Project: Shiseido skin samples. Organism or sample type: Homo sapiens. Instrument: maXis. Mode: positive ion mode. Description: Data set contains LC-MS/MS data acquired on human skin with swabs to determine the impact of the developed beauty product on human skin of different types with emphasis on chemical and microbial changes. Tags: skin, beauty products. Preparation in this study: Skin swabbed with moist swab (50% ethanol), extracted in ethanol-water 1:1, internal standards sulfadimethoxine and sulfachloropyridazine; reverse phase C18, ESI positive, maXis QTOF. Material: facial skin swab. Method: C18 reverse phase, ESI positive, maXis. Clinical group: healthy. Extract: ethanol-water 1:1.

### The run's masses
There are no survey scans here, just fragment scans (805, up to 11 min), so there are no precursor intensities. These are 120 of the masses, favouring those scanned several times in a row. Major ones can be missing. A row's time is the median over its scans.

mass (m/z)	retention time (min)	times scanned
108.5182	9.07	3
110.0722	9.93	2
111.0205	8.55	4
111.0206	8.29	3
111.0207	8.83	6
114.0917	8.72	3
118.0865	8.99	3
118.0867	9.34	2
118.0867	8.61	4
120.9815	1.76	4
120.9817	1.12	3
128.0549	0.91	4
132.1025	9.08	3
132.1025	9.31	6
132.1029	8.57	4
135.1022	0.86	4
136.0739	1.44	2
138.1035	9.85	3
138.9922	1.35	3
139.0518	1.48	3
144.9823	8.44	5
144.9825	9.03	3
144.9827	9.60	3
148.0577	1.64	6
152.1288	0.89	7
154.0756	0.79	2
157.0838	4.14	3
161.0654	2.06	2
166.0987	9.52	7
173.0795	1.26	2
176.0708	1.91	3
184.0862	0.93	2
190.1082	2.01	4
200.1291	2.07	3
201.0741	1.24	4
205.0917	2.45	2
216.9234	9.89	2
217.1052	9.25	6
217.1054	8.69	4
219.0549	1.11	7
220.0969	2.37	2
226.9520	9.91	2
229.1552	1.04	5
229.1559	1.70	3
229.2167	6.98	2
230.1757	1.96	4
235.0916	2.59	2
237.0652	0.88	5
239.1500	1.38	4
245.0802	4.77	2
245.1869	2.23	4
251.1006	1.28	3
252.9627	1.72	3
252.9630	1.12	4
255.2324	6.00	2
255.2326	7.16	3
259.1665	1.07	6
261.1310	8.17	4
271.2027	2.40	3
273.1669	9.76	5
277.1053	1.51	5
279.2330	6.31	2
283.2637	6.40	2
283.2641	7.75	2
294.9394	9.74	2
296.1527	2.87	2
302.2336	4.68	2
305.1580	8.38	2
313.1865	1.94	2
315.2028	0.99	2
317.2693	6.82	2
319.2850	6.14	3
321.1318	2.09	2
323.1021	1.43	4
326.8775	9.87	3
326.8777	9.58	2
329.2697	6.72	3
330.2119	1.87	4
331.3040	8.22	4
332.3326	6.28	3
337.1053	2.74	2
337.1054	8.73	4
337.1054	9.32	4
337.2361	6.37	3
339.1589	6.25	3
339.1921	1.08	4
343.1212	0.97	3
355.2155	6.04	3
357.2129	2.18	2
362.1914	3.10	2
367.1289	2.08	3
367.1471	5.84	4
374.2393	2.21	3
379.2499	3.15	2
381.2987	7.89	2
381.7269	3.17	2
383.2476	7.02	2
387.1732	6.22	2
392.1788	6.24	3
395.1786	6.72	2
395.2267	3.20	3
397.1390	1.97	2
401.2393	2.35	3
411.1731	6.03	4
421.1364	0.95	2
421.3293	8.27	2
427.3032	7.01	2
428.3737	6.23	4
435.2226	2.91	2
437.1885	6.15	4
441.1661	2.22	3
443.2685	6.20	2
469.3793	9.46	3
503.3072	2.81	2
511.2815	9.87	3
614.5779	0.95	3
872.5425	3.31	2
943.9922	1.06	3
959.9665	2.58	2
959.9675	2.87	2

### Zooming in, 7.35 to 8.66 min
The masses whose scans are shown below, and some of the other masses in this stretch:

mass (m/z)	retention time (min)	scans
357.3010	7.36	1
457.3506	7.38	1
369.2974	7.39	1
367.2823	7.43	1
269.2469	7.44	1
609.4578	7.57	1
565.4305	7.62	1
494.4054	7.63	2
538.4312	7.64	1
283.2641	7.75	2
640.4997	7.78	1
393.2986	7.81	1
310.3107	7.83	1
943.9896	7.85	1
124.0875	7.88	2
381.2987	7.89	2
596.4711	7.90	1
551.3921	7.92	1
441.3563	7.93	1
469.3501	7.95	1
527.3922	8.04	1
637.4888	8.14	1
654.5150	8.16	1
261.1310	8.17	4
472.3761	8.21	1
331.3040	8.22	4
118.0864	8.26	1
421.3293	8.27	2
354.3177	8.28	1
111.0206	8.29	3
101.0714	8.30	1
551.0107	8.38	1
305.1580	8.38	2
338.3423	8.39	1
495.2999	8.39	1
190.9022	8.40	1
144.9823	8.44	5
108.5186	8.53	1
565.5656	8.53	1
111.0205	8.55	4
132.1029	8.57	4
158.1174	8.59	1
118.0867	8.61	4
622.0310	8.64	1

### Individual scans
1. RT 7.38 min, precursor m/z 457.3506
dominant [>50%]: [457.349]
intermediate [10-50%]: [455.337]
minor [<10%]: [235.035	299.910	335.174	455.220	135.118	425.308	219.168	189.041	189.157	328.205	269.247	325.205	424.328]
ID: Ion formula probably C26H49O6+. A better scan would help confirm this.

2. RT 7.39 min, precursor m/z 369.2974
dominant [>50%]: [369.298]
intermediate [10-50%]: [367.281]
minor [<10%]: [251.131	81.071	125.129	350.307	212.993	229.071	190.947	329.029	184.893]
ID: Ion formula probably C22H41O4+. A better scan would help confirm this.

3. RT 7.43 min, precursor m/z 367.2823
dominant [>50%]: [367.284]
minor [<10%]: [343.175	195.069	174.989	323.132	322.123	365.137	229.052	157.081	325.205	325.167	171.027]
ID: Ion formula probably C20H40NaO4+. This ion alone may not settle the call.

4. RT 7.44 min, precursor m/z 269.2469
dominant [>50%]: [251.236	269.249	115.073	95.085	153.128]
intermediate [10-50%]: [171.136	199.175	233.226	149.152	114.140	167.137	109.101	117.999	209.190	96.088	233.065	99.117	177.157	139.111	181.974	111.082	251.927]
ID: Probably FA 17:1, C17H32O2, as [M+H]+.
Assigned peaks:
269.249 precursor
251.236 C17H31O+
233.226 C17H29+
209.190 C14H25O+
153.128 C10H17O+
139.111 C9H15O+
111.082 C7H11O+
109.101 C8H13+
99.117 C7H15+
95.085 C7H11+

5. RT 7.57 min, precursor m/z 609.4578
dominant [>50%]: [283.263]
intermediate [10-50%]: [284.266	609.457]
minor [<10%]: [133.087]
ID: [M+H]+ of C32H64O10; probably CCCCCCCCCCCCCCCC(=O)OCCOCCOCCOCCOCCOCCOCCOCCO or a near isomer. Likely class: Fatty Acyls.
Assigned peaks:
609.457 precursor
283.263 C18H35O2+

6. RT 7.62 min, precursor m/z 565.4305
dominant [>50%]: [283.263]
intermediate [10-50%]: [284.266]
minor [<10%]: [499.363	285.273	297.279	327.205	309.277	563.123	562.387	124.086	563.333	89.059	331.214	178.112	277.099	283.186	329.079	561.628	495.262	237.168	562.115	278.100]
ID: Ion formula probably C30H61O9+.
Assigned peaks:
499.363 C28H51O7+
327.205 C14H31O8+
309.277 C20H37O2+
297.279 C19H37O2+
283.263 C18H35O2+
237.168 C11H25O5+
89.059 C4H9O2+

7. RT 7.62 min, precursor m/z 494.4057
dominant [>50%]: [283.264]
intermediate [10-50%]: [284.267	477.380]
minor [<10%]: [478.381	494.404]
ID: Composition C26H56NO7+; not identified further. Much of the strong signal is not assigned to this ion.

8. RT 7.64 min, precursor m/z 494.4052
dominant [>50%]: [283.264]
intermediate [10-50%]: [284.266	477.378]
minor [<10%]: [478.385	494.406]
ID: Composition C26H56NO7+; not identified further. Much of the strong signal is not assigned to this ion.

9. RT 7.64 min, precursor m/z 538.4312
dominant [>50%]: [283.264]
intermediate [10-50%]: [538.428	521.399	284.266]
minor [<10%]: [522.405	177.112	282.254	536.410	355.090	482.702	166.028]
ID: Tentatively CCCCCCCCCCCCCCCC(=O)OCCOCCOCCOCCOCCOCCO or a related isomer (C28H56O8, [M+NH4]+).
Assigned peaks:
538.428 precursor
522.405 C27H56NO8+
521.399 C28H57O8+
283.264 C18H35O2+

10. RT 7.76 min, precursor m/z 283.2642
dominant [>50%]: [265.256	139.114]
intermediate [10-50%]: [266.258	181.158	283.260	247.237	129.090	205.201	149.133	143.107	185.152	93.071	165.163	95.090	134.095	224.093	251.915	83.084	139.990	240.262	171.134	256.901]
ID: C18H35O2+; most likely C18H34O2 as [M+H]+. No structure assigned.
Assigned peaks:
283.260 precursor
265.256 C18H33O+
185.152 C11H21O2+
181.158 C12H21O+
165.163 C12H21+
149.133 C11H17+
143.107 C8H15O2+
129.090 C7H13O2+
93.071 C7H9+
83.084 C6H11+

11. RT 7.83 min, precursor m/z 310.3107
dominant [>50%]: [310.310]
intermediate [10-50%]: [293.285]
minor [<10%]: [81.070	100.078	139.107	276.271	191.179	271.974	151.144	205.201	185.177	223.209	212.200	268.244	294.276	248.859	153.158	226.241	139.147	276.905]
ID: Ion formula probably C20H40NO+.

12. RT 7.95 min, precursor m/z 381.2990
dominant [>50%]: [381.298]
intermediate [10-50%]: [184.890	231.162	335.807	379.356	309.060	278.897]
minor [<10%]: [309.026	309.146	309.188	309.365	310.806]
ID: Ion formula probably C21H42NaO4+. This ion alone may not settle the call.

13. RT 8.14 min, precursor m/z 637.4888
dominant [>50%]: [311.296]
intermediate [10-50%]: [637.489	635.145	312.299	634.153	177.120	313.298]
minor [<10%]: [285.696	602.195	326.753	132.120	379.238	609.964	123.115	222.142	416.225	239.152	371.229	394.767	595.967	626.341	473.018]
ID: Ion formula probably C34H69O10+.
Ranked candidates for C34H68O10 [M+H]+:
CCCCCCCCCCCCCCCCCC(=O)OCCOCCOCCOCCOCCOCCOCCOCCO: 43%
CC(C)CCCCCCCCCCCCCCC(=O)OCCOCCOCCOCCOCCOCCOCCOCCO: 8%
not listed: 49%
Assigned peaks:
637.489 precursor
371.229 C16H35O9+
311.296 C20H39O2+
239.152 C10H23O6+
123.115 C9H15+

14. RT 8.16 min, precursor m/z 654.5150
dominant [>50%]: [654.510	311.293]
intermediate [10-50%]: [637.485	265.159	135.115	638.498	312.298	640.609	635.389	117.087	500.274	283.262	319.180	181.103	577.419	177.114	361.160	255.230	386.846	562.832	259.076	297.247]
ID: [M+NH4]+ of C34H68O10; probably CCCCCCCCCCCCCCCCCC(=O)OCCOCCOCCOCCOCCOCCOCCOCCO or a near isomer.

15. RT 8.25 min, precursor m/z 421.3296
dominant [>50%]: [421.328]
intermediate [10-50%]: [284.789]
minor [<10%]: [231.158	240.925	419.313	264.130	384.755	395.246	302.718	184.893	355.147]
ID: Ion formula probably C24H46NaO4+. This ion alone may not settle the call.

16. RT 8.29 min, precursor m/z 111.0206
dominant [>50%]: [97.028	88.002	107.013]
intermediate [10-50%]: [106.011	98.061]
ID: Ion formula probably C2H8O3P+.

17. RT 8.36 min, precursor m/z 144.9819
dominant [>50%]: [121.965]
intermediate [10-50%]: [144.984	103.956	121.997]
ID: Ion formula probably C2H7ClO3P+. Much of the strong signal is not assigned to this ion.

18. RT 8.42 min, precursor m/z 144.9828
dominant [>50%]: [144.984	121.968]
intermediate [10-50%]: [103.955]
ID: Composition C5H2N2NaS+; not identified further. A better scan would help confirm this.

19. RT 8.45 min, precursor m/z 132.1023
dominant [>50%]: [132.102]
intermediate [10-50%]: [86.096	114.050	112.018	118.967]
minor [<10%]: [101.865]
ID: C6H14NO2+; most likely C6H13NO2 as [M+H]+. No structure assigned.

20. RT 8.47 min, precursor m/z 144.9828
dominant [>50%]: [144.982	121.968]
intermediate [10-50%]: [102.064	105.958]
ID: Ion formula probably C5H2N2NaS+. A better scan would help confirm this. Much of the strong signal is not assigned to this ion.

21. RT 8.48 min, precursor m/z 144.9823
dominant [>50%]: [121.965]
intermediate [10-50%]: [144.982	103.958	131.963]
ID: Likely inorganic or metal-containing ion.

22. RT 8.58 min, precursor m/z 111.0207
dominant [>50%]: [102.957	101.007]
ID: Ion formula probably C2H8O3P+. A better scan would help confirm this.

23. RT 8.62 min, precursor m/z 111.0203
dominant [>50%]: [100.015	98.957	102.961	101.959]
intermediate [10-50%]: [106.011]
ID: Ion formula probably C2H8O3P+.

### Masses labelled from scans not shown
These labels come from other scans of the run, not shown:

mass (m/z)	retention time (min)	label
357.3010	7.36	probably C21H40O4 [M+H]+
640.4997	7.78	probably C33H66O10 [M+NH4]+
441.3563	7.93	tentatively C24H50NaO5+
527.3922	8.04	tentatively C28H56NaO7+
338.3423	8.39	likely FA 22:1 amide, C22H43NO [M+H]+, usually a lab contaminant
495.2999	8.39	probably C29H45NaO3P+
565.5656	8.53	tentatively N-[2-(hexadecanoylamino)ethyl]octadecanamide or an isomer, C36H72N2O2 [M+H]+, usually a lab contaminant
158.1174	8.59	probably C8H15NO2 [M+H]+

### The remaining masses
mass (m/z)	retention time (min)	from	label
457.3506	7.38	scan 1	tentatively C26H49O6+
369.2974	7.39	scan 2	tentatively C22H41O4+
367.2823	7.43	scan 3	tentatively C20H40NaO4+
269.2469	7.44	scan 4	likely FA 17:1, C17H32O2 [M+H]+
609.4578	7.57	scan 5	likely CCCCCCCCCCCCCCCC(=O)OCCOCCOCCOCCOCCOCCOCCOCCO or an isomer, C32H64O10 [M+H]+, usually a lab contaminant
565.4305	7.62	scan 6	tentatively C30H61O9+
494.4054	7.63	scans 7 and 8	probably C26H56NO7+ (the spectrum may be mixed)
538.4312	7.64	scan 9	tentatively CCCCCCCCCCCCCCCC(=O)OCCOCCOCCOCCOCCOCCO or an isomer, C28H56O8 [M+NH4]+, usually a lab contaminant
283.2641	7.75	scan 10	probably C18H34O2 [M+H]+
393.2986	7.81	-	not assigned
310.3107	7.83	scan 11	tentatively C20H40NO+
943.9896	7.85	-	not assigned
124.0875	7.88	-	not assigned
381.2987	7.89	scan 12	tentatively C21H42NaO4+
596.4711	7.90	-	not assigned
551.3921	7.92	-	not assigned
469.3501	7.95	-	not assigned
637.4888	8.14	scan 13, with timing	probably [M+H]+ of the molecule that gives 654.5150 (C34H68O10), usually a lab contaminant
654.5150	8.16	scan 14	likely CCCCCCCCCCCCCCCCCC(=O)OCCOCCOCCOCCOCCOCCOCCOCCO or an isomer, C34H68O10 [M+NH4]+, usually a lab contaminant
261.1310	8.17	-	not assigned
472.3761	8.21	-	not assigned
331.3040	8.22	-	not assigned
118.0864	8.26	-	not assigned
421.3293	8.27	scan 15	tentatively C24H46NaO4+
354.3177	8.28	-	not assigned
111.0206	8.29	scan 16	tentatively C2H8O3P+
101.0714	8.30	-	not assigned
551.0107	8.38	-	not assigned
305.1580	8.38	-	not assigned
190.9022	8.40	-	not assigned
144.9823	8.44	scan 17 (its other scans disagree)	tentatively C2H7ClO3P+ (the spectrum may be mixed)
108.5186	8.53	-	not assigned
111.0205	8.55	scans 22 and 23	tentatively C2H8O3P+
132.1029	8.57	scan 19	probably C6H13NO2 [M+H]+
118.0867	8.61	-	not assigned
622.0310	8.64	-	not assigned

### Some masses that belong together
- At 8.16 min, 2 masses probably come from one molecule, likely CCCCCCCCCCCCCCCCCC(=O)OCCOCCOCCOCCOCCOCCOCCOCCO or an isomer (C34H68O10), usually a lab contaminant: 654.5150 [M+NH4]+ and 637.4888 [M+H]+.